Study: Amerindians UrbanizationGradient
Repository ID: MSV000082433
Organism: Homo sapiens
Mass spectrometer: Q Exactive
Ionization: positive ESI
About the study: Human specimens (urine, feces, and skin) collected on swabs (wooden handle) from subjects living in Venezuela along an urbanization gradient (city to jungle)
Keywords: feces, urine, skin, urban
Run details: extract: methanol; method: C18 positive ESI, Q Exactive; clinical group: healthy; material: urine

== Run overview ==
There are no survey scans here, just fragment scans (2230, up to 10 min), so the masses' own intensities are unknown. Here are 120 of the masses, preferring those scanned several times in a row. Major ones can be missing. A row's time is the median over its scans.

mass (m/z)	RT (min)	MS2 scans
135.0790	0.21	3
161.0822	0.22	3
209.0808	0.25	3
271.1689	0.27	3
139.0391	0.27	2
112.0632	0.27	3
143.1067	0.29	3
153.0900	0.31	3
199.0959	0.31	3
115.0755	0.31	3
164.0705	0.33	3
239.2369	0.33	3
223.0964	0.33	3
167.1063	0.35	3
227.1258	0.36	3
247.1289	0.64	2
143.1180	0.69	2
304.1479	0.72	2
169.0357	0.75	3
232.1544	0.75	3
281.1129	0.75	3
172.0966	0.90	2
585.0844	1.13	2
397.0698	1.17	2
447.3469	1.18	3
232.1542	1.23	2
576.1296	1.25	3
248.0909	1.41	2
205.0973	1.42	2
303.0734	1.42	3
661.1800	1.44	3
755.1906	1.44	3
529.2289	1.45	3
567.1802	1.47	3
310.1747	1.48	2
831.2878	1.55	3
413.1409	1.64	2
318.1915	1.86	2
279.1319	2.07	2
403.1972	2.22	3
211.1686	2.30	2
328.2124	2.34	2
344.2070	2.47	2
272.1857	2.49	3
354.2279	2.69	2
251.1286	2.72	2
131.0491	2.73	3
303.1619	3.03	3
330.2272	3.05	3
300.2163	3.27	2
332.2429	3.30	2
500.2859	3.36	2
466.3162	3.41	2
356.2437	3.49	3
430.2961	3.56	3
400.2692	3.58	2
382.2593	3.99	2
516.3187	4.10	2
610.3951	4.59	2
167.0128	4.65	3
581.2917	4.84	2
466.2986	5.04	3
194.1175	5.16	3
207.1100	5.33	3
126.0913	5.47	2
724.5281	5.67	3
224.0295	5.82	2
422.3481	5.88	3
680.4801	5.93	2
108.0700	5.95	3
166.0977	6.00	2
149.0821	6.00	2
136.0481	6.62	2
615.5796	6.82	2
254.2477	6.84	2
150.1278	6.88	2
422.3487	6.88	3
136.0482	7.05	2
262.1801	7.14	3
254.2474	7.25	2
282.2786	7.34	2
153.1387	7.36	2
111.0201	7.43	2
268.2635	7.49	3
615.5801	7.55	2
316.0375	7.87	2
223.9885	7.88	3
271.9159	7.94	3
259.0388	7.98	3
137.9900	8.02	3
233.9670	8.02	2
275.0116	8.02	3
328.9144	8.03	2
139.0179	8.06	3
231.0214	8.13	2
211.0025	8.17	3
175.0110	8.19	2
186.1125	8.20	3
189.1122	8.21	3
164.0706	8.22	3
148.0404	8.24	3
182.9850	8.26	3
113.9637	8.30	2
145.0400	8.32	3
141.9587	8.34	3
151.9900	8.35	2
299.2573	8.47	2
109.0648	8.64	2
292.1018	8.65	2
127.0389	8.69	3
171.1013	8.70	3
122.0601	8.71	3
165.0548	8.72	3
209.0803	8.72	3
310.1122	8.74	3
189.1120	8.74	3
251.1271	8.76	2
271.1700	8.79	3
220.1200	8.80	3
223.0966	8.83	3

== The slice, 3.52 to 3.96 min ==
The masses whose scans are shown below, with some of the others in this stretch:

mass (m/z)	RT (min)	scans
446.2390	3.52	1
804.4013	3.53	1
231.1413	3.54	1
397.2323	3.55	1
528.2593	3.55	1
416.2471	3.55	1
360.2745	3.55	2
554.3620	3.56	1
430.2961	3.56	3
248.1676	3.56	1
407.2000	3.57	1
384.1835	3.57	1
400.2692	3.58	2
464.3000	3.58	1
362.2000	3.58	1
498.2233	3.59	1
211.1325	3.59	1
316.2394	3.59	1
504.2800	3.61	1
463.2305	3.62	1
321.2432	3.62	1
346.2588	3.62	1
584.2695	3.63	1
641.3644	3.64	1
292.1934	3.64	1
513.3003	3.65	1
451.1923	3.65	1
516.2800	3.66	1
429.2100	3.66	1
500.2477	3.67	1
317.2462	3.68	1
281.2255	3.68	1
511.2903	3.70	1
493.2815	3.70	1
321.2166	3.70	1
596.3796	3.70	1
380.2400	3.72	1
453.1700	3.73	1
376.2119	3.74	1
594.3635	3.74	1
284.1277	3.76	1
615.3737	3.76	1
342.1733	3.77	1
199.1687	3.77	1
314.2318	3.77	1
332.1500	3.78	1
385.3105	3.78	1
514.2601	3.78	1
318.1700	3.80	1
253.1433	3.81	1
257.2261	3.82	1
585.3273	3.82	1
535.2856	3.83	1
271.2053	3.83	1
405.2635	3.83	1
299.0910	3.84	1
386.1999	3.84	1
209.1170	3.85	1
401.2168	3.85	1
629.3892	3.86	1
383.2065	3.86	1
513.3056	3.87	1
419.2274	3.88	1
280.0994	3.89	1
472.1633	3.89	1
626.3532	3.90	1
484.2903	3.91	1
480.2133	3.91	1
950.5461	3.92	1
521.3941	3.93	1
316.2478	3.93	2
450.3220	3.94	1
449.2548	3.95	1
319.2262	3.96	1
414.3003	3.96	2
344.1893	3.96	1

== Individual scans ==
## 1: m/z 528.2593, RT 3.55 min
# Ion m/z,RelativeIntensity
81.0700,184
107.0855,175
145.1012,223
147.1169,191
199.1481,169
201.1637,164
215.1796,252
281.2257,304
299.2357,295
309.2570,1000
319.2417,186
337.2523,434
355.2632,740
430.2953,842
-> Ion C26H42NO8S+, likely [M+H]+ of C26H41NO8S; structure open. Confidence 0.83.
Possible structures for C26H41NO8S [M+H]+ (probability):
CC(CCC(=O)NCC(=O)O)C1CCC2C3CCC4CC(OS(=O)(=O)O)CCC4(C)C3CC(=O)C12C (in silico) (12%)
not listed (88%)
Peak assignments:
430.2953 C26H40NO4+ (H2O4S lost)
355.2632 C24H35O2+
337.2523 C24H33O+
319.2417 C24H31+
309.2570 C23H33+
299.2357 C21H31O+
281.2257 C21H29+
215.1796 C16H23+
201.1637 C15H21+
199.1481 C15H19+
147.1169 C11H15+
145.1012 C11H13+
107.0855 C8H11+
81.0700 C6H9+

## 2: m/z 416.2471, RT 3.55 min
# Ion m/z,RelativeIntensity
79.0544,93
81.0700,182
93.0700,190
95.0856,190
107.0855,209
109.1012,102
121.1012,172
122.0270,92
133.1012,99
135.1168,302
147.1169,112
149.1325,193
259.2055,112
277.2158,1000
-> Ion formula C21H38NO5S+; adduct and structure open. Confidence 1.00.
Peak assignments:
277.2158 C18H29O2+
259.2055 C18H27O+
149.1325 C11H17+
147.1169 C11H15+
135.1168 C10H15+
133.1012 C10H13+
122.0270 C3H8NO2S+
121.1012 C9H13+
109.1012 C8H13+
107.0855 C8H11+
95.0856 C7H11+
93.0700 C7H9+
81.0700 C6H9+
79.0544 C6H7+

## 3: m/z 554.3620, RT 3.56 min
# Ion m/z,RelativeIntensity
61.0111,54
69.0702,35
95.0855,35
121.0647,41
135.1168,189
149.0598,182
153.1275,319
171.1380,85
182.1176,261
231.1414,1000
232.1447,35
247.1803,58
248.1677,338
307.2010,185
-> By mass alone: 153.1275 C10H17O+, 135.1168 C10H15+.

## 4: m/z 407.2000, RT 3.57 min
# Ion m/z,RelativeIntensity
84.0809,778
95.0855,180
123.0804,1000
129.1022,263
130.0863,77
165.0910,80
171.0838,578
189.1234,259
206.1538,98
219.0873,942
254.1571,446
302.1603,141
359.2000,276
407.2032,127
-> Ion C18H35N2O4S2+, likely [M+H]+ of C18H34N2O4S2; structure open. Confidence 0.92. Likely class: Carboxylic acids and derivatives.
Possible structures for C18H34N2O4S2 [M+H]+ (probability):
CSCCC(CCCCC(=O)NCCCCC(NC(C)=O)C(=O)O)SC (in silico) (12%)
not listed (88%)
Peak assignments:
407.2032 C18H35N2O4S2+ (precursor)
359.2000 C17H31N2O4S+ (CH4S lost)
302.1603 C15H28NOS2+
254.1571 C14H24NOS+
219.0873 C10H19OS2+
206.1538 C13H20NO+
189.1234 C8H17N2O3+
171.0838 C9H15OS+
165.0910 C10H13O2+
130.0863 C6H12NO2+
129.1022 C6H13N2O+
123.0804 C8H11O+
95.0855 C7H11+
84.0809 C5H10N+

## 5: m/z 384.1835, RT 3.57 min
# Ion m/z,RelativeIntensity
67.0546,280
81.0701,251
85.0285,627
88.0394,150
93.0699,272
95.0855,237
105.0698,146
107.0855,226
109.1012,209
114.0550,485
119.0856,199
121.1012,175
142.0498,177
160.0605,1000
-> Best ion formula, uncertain: C17H31NNaO5S+. This ion alone may not settle the call. Confidence 0.54.
Peak assignments:
160.0605 C6H10NO4+
142.0498 C6H8NO3+
121.1012 C9H13+
119.0856 C9H11+
114.0550 C5H8NO2+
109.1012 C8H13+
107.0855 C8H11+
105.0698 C8H9+
95.0855 C7H11+
93.0699 C7H9+
88.0394 C3H6NO2+
85.0285 C4H5O2+
81.0701 C6H9+
67.0546 C5H7+

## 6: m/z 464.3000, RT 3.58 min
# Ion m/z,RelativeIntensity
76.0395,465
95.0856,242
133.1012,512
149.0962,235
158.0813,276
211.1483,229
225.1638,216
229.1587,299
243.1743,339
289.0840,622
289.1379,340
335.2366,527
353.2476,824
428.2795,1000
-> Ion C26H42NO6+, likely [M+H]+ of C26H41NO6; structure open. Confidence 0.92. Likely class: Steroids and steroid derivatives.
Peak assignments:
428.2795 C26H38NO4+ (2 H2O lost)
353.2476 C24H33O2+
335.2366 C24H31O+
243.1743 C17H23O+
229.1587 C16H21O+
225.1638 C17H21+
211.1483 C16H19+
158.0813 C7H12NO3+
149.0962 C10H13O+
133.1012 C10H13+
95.0856 C7H11+
76.0395 C2H6NO2+

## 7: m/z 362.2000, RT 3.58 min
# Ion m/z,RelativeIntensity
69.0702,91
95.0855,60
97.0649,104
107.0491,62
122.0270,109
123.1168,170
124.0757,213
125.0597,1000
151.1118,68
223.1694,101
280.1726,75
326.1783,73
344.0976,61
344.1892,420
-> Best ion formula, uncertain: C17H32NO5S+. Confidence 0.50.
Peak assignments:
344.1892 C17H30NO4S+ (H2O lost)
326.1783 C17H28NO3S+ (2 H2O lost)
280.1726 C16H26NOS+
223.1694 C14H23O2+
151.1118 C10H15O+
125.0597 C7H9O2+
124.0757 C7H10NO+
123.1168 C9H15+
122.0270 C3H8NO2S+
107.0491 C7H7O+
97.0649 C6H9O+
95.0855 C7H11+
69.0702 C5H9+

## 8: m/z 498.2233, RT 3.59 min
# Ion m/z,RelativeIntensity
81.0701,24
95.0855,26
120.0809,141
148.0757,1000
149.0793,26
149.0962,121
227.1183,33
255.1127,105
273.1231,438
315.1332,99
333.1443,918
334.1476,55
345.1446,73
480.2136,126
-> Ion C26H32N3O7+, likely [M+H]+ of C26H31N3O7; structure open. Confidence 0.73.
Peak assignments:
480.2136 C26H30N3O6+ (H2O lost)
345.1446 C18H21N2O5+
333.1443 C17H21N2O5+
315.1332 C17H19N2O4+
273.1231 C15H17N2O3+
255.1127 C15H15N2O2+
149.0962 C10H13O+
148.0757 C9H10NO+
120.0809 C8H10N+

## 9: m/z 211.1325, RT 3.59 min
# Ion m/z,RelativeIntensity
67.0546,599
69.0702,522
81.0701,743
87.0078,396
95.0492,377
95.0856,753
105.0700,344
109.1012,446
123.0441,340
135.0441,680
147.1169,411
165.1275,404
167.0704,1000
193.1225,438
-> Ion formula C12H19O3+; adduct and structure open. This scan alone may not settle the call. Confidence 0.98.
Possible structures for C12H18O3 [M+H]+ (probability):
CC1CCCCCC=CC(=O)CC(=O)O1 (in silico) (8%)
1-oxacyclotridec-10-ene-2,4-dione, O=C1CCCCCC=CCCOC(=O)C1 (3%)
not listed (89%)
Peak assignments:
193.1225 C12H17O2+ (H2O lost)
167.0704 C9H11O3+ (C3H8 lost)
165.1275 C11H17O+ (CH2O2 lost)
147.1169 C11H15+ (CH2O2 + H2O lost)
123.0441 C7H7O2+ (C5H12O lost)
109.1012 C8H13+
105.0700 C8H9+
95.0856 C7H11+
95.0492 C6H7O+
87.0078 C3H3O3+
81.0701 C6H9+
69.0702 C5H9+
67.0546 C5H7+

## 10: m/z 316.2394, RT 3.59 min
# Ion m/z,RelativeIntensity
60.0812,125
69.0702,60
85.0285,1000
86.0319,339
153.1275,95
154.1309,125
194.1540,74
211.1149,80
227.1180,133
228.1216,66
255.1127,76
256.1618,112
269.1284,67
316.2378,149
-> By mass alone: 153.1275 C10H17O+, 85.0285 C4H5O2+, 69.0702 C5H9+, 60.0812 C3H10N+. Possible markers: 85.0285 (the acylcarnitine marker).

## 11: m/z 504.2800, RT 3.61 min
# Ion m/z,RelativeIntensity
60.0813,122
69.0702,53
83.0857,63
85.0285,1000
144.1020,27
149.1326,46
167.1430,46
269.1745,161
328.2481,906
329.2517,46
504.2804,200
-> Best ion formula, uncertain: C24H42NO10+. This scan alone may not settle the call. Confidence 0.80.
Peak assignments:
504.2804 C24H42NO10+ (precursor)
328.2481 C18H34NO4+
269.1745 C15H25O4+
167.1430 C11H19O+
149.1326 C11H17+
85.0285 C4H5O2+
83.0857 C6H11+
69.0702 C5H9+
60.0813 C3H10N+

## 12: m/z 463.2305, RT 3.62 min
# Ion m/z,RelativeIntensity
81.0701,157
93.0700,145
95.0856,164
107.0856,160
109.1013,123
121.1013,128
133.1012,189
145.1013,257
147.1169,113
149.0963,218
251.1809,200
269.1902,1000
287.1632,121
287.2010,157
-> Best ion formula, uncertain: C25H35O8+. Confidence 0.78.
Possible structures for C25H34O8 [M+H]+ (probability):
6-dehydrotestosterone 17-glucosiduronic acid, CC12CCC(=O)C=C1C=CC1C2CCC2(C)C(OC3OC(C(=O)O)C(O)C(O)C3O)CCC12 (32%)
CC(=O)OC1CCC2C3CCC4=CC(=O)CCC4(C)C3C(OC(=O)CCOC(=O)O)CC12C (7%)
CC12CCC3C(CC=C4C=C(OC5OC(C(=O)O)C(O)C(O)C5O)CCC43C)C1CCC2=O (4%)
not listed (57%)
Peak assignments:
287.2010 C19H27O2+
287.1632 C18H23O3+
269.1902 C19H25O+
251.1809 C19H23+
149.0963 C10H13O+
147.1169 C11H15+
145.1013 C11H13+
133.1012 C10H13+
121.1013 C9H13+
109.1013 C8H13+
107.0856 C8H11+
95.0856 C7H11+
93.0700 C7H9+
81.0701 C6H9+

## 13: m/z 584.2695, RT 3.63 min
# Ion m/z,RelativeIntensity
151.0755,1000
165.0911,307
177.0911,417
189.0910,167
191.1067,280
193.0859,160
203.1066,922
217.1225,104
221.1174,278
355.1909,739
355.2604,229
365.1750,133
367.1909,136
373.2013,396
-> Ion C28H42NO12+, likely [M+NH4]+ of C28H38O12; structure open. Confidence 0.99.
Peak assignments:
373.2013 C22H29O5+
355.1909 C22H27O4+
221.1174 C13H17O3+
217.1225 C14H17O2+
203.1066 C13H15O2+
193.0859 C11H13O3+
191.1067 C12H15O2+
189.0910 C12H13O2+
177.0911 C11H13O2+
165.0911 C10H13O2+
151.0755 C9H11O2+

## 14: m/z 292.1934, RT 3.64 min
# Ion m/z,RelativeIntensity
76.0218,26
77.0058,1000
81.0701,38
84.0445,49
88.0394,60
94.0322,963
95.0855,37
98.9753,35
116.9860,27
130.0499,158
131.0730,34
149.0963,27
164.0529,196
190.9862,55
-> Tentative formulas, best first: C14H30NO3S+, score 0.66. If right, neutral C14H29NO3S, [M+H]+. If C14H30NO3S+: assigned ions: 130.0499 C5H8NO3+, 94.0322 C2H8NOS+, 88.0394 C3H6NO2+, 84.0445 C4H6NO+, 77.0058 C2H5OS+.

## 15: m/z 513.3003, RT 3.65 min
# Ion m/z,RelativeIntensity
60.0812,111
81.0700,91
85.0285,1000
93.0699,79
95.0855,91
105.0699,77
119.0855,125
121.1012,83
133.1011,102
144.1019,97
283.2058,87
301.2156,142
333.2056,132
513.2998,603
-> By mass alone: 133.1011 C10H13+, 121.1012 C9H13+, 119.0855 C9H11+, 105.0699 C8H9+, 95.0855 C7H11+, 93.0699 C7H9+, 85.0285 C4H5O2+, 81.0700 C6H9+, 60.0812 C3H10N+. Possible markers: 85.0285 (the acylcarnitine marker). Tentative formulas, best first: C22H45N2O11+, score 0.13.

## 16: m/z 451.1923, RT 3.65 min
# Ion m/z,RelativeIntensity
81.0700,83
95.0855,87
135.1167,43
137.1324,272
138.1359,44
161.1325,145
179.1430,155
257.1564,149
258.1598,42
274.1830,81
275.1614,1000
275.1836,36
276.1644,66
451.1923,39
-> Best ion formula, uncertain: C21H32NaO9+. Confidence 0.63.
Peak assignments:
451.1923 C21H32NaO9+ (precursor)
275.1614 C15H24NaO3+
179.1430 C12H19O+
161.1325 C12H17+
137.1324 C10H17+
135.1167 C10H15+
95.0855 C7H11+
81.0700 C6H9+

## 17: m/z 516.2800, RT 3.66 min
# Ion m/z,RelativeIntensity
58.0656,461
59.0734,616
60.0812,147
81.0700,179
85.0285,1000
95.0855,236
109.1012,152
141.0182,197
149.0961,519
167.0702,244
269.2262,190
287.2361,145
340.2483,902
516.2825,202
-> Best ion formula, uncertain: C25H42NO10+. Confidence 0.63.
Peak assignments:
516.2825 C25H42NO10+ (precursor)
340.2483 C19H34NO4+
287.2361 C20H31O+
269.2262 C20H29+
167.0702 C9H11O3+
149.0961 C10H13O+
141.0182 C6H5O4+
109.1012 C8H13+
95.0855 C7H11+
85.0285 C4H5O2+
81.0700 C6H9+
60.0812 C3H10N+
58.0656 C3H8N+

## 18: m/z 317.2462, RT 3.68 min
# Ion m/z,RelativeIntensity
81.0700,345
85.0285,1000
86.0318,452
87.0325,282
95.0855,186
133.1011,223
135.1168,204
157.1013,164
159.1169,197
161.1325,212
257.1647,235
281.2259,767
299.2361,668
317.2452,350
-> [M+H]+ of C21H32O2; best candidate, uncertain: pregnenolone, CC(=O)C1CCC2C3CC=C4CC(O)CCC4(C)C3CCC12C. Confidence 0.52.
Possible structures for C21H32O2 [M+H]+ (probability):
pregnenolone, CC(=O)C1CCC2C3CC=C4CC(O)CCC4(C)C3CCC12C (52%)
not listed (48%)
Peak assignments:
317.2452 C21H33O2+ (precursor)
299.2361 C21H31O+ (H2O lost)
281.2259 C21H29+ (2 H2O lost)
161.1325 C12H17+
159.1169 C12H15+
157.1013 C12H13+
135.1168 C10H15+
133.1011 C10H13+
95.0855 C7H11+
85.0285 C4H5O2+
81.0700 C6H9+

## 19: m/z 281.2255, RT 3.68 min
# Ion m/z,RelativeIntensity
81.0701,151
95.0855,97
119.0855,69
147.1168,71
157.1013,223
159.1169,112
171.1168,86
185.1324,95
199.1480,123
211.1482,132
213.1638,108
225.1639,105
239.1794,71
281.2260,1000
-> Elutes with scan 18, and the two masses fit one molecule, C21H32O2, as [M+H]+ there and [M+H-2H2O]+ here. The ion is then C21H29+.
Peak assignments:
281.2260 C21H29+ (precursor)
239.1794 C18H23+ (C3H6 lost)
225.1639 C17H21+ (C4H8 lost)
213.1638 C16H21+ (C5H8 lost)
211.1482 C16H19+ (C5H10 lost)
199.1480 C15H19+ (C6H10 lost)
185.1324 C14H17+ (C7H12 lost)
171.1168 C13H15+
159.1169 C12H15+
157.1013 C12H13+
147.1168 C11H15+
119.0855 C9H11+
95.0855 C7H11+
81.0701 C6H9+

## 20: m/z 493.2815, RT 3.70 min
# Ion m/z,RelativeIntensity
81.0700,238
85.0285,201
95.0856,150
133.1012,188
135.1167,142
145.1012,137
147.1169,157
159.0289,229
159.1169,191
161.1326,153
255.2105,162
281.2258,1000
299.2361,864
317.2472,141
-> Best ion formula, uncertain: C27H41O8+. Confidence 0.73.
Possible structures (probability):
CC(=O)C1CCC2C3CC=C4CC(OC5OC(C(=O)O)C(O)C(O)C5O)CCC4(C)C3CCC12C as [M+H]+ (in silico) (9%)
17alpha-hydroxypregnanolone glucuronide, CC(=O)C1(O)CCC2C3CCC4CC(OC5OC(C(=O)O)C(O)C(O)C5O)CCC4(C)C3CCC21C as [M+H-H2O]+ (3%)
not listed (88%)
Peak assignments:
317.2472 C21H33O2+
299.2361 C21H31O+
281.2258 C21H29+
255.2105 C19H27+
161.1326 C12H17+
159.1169 C12H15+
159.0289 C6H7O5+
147.1169 C11H15+
145.1012 C11H13+
135.1167 C10H15+
133.1012 C10H13+
95.0856 C7H11+
85.0285 C4H5O2+
81.0700 C6H9+

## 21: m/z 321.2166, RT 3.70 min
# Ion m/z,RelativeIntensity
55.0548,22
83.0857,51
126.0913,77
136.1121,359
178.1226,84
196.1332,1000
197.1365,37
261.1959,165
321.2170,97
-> Ion formula C21H30NaO+; adduct and structure open. This ion alone may not settle the call. Much of the strong signal is not assigned to this ion.

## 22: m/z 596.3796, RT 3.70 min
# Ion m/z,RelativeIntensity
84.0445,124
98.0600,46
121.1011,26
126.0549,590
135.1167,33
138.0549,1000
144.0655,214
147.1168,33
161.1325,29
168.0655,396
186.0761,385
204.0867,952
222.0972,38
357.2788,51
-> Tentatively CC(=O)NC1C(OC2CC3C4CCC(C(C)CCC(=O)O)C4(C)CCC3C3(C)CCC(O)CC23)OC(CO)C(O)C1O or a related isomer (C32H53NO9, [M+H]+). Confidence 0.52.
Possible structures for C32H53NO9 [M+H]+ (probability):
CC(=O)NC1C(OC2CC3C4CCC(C(C)CCC(=O)O)C4(C)CCC3C3(C)CCC(O)CC23)OC(CO)C(O)C1O (11%)
CC(=O)NC1C(OC2CCC3(C)C(C2)CC(O)C2C3CCC3(C)C(C(C)CCC(=O)O)CCC23)OC(CO)C(O)C1O (8%)
CC(=O)NC1C(OC2CC3CC(O)CCC3(C)C3CCC4(C)C(C(C)CCC(=O)O)CCC4C23)OC(CO)C(O)C1O (5%)
CC(=O)NC1C(OC2CCC3(C)C(CCC4C3CC(O)C3(C)C(C(C)CCC(=O)O)CCC43)C2)OC(CO)C(O)C1O (5%)
CC(=O)NC1C(OC2CCC3(C)C(C2)C(O)CC2C4CCC(C(C)CCC(=O)O)C4(C)CCC23)OC(CO)C(O)C1O (4%)
not listed (67%)
Peak assignments:
357.2788 C24H37O2+
204.0867 C8H14NO5+
186.0761 C8H12NO4+
168.0655 C8H10NO3+
144.0655 C6H10NO3+
138.0549 C7H8NO2+
126.0549 C6H8NO2+
98.0600 C5H8NO+
84.0445 C4H6NO+

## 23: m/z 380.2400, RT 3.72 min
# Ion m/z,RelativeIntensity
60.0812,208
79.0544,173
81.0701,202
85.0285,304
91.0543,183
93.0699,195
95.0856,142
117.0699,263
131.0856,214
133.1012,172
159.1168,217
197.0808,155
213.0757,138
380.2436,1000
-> Best ion formula, uncertain: C21H34NO5+. Confidence 0.79.
Peak assignments:
380.2436 C21H34NO5+ (precursor)
213.0757 C10H13O5+
197.0808 C10H13O4+
159.1168 C12H15+
133.1012 C10H13+
131.0856 C10H11+
117.0699 C9H9+
95.0856 C7H11+
93.0699 C7H9+
91.0543 C7H7+
85.0285 C4H5O2+
81.0701 C6H9+
79.0544 C6H7+
60.0812 C3H10N+

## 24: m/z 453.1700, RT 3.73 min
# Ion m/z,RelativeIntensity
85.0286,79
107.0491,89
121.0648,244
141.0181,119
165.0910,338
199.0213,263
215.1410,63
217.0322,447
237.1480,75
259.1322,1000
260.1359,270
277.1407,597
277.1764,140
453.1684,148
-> Ion C20H30NaO10+, likely [M+Na]+ of C20H30O10; structure open. This scan alone may not settle the call. Confidence 0.71.
Peak assignments:
453.1684 C20H30NaO10+ (precursor)
277.1764 C15H26NaO3+
277.1407 C14H22NaO4+
259.1322 C16H19O3+
237.1480 C14H21O3+
217.0322 C6H10NaO7+
215.1410 C13H20NaO+
199.0213 C6H8NaO6+
165.0910 C10H13O2+
141.0181 C6H5O4+
121.0648 C8H9O+
107.0491 C7H7O+
85.0286 C4H5O2+

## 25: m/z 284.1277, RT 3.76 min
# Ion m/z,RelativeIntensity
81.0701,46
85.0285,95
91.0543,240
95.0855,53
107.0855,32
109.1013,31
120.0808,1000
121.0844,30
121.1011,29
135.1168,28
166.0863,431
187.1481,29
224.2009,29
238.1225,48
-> C17H17NO3, [M+H]+: O=C(Cc1ccccc1)NC(Cc1ccccc1)C(=O)O or an isomer (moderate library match).
Peak assignments:
238.1225 C16H16NO+ (CH2O2 lost)
166.0863 C9H12NO2+
120.0808 C8H10N+
91.0543 C7H7+

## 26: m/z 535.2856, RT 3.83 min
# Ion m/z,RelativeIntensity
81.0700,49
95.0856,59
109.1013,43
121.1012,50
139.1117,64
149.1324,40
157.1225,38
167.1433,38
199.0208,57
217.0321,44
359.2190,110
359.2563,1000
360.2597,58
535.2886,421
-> Ion C27H44NaO9+, likely [M+Na]+ of C27H44O9; structure open. Confidence 0.93.
Peak assignments:
535.2886 C27H44NaO9+ (precursor)
359.2563 C21H36NaO3+
359.2190 C20H32NaO4+
217.0321 C6H10NaO7+
199.0208 C6H8NaO6+
149.1324 C11H17+
139.1117 C9H15O+
121.1012 C9H13+
109.1013 C8H13+
95.0856 C7H11+
81.0700 C6H9+

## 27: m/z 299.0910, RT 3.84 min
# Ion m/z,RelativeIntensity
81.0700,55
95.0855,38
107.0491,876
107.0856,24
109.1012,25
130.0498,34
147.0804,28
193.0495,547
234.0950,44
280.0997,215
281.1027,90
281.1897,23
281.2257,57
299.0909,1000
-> Ion formula C17H15O5+; adduct and structure open. Confidence 1.00.
Peak assignments:
299.0909 C17H15O5+ (precursor)
193.0495 C10H9O4+
107.0491 C7H7O+
81.0700 C6H9+

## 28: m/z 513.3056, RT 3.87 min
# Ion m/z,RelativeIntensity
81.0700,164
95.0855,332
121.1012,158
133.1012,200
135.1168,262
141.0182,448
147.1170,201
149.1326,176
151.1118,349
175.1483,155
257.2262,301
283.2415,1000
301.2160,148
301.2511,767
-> Comes out with scan 26, and together they fit one molecule, C27H44O9, as [M+Na]+ there and [M+H]+ here. The ion is then C27H45O9+.
Peak assignments:
301.2511 C21H33O+
301.2160 C20H29O2+
283.2415 C21H31+
257.2262 C19H29+
175.1483 C13H19+
151.1118 C10H15O+
149.1326 C11H17+
147.1170 C11H15+
141.0182 C6H5O4+
135.1168 C10H15+
133.1012 C10H13+
121.1012 C9H13+
95.0855 C7H11+
81.0700 C6H9+

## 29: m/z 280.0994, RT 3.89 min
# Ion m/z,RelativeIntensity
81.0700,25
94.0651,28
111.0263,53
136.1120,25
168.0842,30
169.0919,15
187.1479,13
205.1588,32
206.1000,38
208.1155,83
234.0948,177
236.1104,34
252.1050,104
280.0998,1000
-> Ion formula C14H18NO3S+; adduct and structure open. Confidence 0.99.
Peak assignments:
280.0998 C14H18NO3S+ (precursor)
252.1050 C13H18NO2S+ (CO lost)
236.1104 C13H18NOS+ (CO2 lost)
234.0948 C13H16NOS+ (CH2O2 lost)
208.1155 C12H18NS+ (C2O3 lost)
206.1000 C12H16NS+ (C2H2O3 lost)
168.0842 C9H14NS+
136.1120 C9H14N+
111.0263 C6H7S+
94.0651 C6H8N+
81.0700 C6H9+

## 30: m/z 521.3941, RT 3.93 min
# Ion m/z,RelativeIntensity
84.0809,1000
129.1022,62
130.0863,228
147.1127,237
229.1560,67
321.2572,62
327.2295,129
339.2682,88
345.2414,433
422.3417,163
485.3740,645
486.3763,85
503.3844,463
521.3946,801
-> Ion C30H53N2O5+, likely [M+H]+ of C30H52N2O5; structure open. Confidence 0.93. Likely class: Steroids and steroid derivatives.
Peak assignments:
521.3946 C30H53N2O5+ (precursor)
503.3844 C30H51N2O4+ (H2O lost)
485.3740 C30H49N2O3+ (2 H2O lost)
422.3417 C29H44NO+
345.2414 C22H33O3+
327.2295 C17H31N2O4+
229.1560 C11H21N2O3+
147.1127 C6H15N2O2+
130.0863 C6H12NO2+
129.1022 C6H13N2O+
84.0809 C5H10N+

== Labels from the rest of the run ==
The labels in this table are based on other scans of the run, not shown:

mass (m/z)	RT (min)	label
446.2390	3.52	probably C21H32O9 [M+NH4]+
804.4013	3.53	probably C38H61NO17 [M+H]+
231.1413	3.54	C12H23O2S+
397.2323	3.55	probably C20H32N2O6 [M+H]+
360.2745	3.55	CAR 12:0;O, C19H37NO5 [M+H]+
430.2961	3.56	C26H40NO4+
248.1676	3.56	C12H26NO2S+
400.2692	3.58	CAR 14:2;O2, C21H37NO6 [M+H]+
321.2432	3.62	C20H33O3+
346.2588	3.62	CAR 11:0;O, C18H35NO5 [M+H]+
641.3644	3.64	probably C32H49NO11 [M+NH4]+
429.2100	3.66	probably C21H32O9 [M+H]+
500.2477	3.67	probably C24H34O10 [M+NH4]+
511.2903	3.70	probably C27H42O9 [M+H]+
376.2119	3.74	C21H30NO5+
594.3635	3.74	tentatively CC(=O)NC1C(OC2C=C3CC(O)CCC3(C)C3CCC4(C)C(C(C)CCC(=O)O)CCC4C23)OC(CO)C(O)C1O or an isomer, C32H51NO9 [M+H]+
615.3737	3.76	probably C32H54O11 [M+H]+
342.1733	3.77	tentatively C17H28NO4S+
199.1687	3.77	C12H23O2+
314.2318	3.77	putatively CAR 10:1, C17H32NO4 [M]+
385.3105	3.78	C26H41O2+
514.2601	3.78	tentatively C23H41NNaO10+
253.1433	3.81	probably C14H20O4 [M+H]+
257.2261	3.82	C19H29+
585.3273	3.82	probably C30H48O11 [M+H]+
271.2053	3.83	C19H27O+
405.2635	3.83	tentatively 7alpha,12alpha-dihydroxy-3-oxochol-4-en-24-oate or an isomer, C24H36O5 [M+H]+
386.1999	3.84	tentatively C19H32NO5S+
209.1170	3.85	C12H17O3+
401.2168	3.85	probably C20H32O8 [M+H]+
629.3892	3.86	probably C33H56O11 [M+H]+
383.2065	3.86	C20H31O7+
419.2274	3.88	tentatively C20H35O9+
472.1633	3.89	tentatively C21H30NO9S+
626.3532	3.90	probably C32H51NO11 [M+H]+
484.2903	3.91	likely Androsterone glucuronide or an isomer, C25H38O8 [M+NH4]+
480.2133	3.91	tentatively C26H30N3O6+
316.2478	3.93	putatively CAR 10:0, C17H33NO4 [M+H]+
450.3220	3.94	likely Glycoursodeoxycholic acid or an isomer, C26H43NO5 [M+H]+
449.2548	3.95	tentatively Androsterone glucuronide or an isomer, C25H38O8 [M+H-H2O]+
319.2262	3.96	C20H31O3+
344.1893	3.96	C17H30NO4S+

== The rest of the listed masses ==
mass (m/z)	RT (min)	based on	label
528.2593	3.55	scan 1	probably C26H41NO8S [M+H]+
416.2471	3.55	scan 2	C21H38NO5S+
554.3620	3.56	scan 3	not assigned
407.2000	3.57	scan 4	probably C18H34N2O4S2 [M+H]+
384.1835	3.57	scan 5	tentatively C17H31NNaO5S+
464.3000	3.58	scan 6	probably C26H41NO6 [M+H]+
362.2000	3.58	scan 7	tentatively C17H32NO5S+
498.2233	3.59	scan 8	probably C26H31N3O7 [M+H]+
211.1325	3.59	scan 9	probably C12H19O3+
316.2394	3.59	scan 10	not assigned
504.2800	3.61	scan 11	tentatively C24H42NO10+
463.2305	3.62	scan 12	tentatively C25H35O8+
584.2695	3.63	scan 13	probably C28H38O12 [M+NH4]+
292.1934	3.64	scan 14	not assigned
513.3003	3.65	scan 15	not assigned
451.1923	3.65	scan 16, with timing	probably [M+Na]+ of the molecule that gives 429.2100 (C21H32O9)
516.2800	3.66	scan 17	tentatively C25H42NO10+
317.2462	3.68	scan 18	tentatively pregnenolone, C21H32O2 [M+H]+
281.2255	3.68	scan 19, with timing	probably [M+H-2H2O]+ of the molecule that gives 317.2462 (tentatively pregnenolone)
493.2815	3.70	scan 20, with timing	probably [M+H-H2O]+ of the molecule that gives 511.2903 (C27H42O9)
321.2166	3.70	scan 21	probably C21H30NaO+ (the spectrum may be mixed)
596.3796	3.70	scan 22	tentatively CC(=O)NC1C(OC2CC3C4CCC(C(C)CCC(=O)O)C4(C)CCC3C3(C)CCC(O)CC23)OC(CO)C(O)C1O or an isomer, C32H53NO9 [M+H]+
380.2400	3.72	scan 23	tentatively C21H34NO5+
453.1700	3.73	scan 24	probably C20H30O10 [M+Na]+
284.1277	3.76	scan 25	tentatively O=C(Cc1ccccc1)NC(Cc1ccccc1)C(=O)O or an isomer, C17H17NO3 [M+H]+
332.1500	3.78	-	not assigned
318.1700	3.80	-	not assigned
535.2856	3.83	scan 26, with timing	probably [M+Na]+ of the molecule that gives 513.3056 (C27H44O9)
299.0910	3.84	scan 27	C17H15O5+
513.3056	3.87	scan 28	probably C27H44O9 [M+H]+
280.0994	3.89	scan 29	C14H18NO3S+
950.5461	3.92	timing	probably [2M+NH4]+ of the molecule that gives 484.2903 (likely Androsterone glucuronide or an isomer)
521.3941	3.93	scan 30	probably C30H52N2O5 [M+H]+
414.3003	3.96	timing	probably [M+H-2H2O]+ of the molecule that gives 450.3220 (likely Glycoursodeoxycholic acid or an isomer)

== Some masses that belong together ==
- At 3.66 min, 2 masses probably come from one molecule, C21H32O9: 429.2100 [M+H]+ and 451.1923 [M+Na]+.
- At 3.68 min, 2 masses probably come from one molecule, tentatively pregnenolone (C21H32O2): 317.2462 [M+H]+ and 281.2255 [M+H-2H2O]+.
- At 3.70 min, 2 masses probably come from one molecule, C27H42O9: 511.2903 [M+H]+ and 493.2815 [M+H-H2O]+.
- At 3.87 min, 2 masses probably come from one molecule, C27H44O9: 513.3056 [M+H]+ and 535.2856 [M+Na]+.
- At 3.91 min, 2 masses probably come from one molecule, likely Androsterone glucuronide or an isomer (C25H38O8): 484.2903 [M+NH4]+ and 950.5461 [2M+NH4]+.
- At 3.94 min, 2 masses probably come from one molecule, likely Glycoursodeoxycholic acid or an isomer (C26H43NO5): 450.3220 [M+H]+ and 414.3003 [M+H-2H2O]+.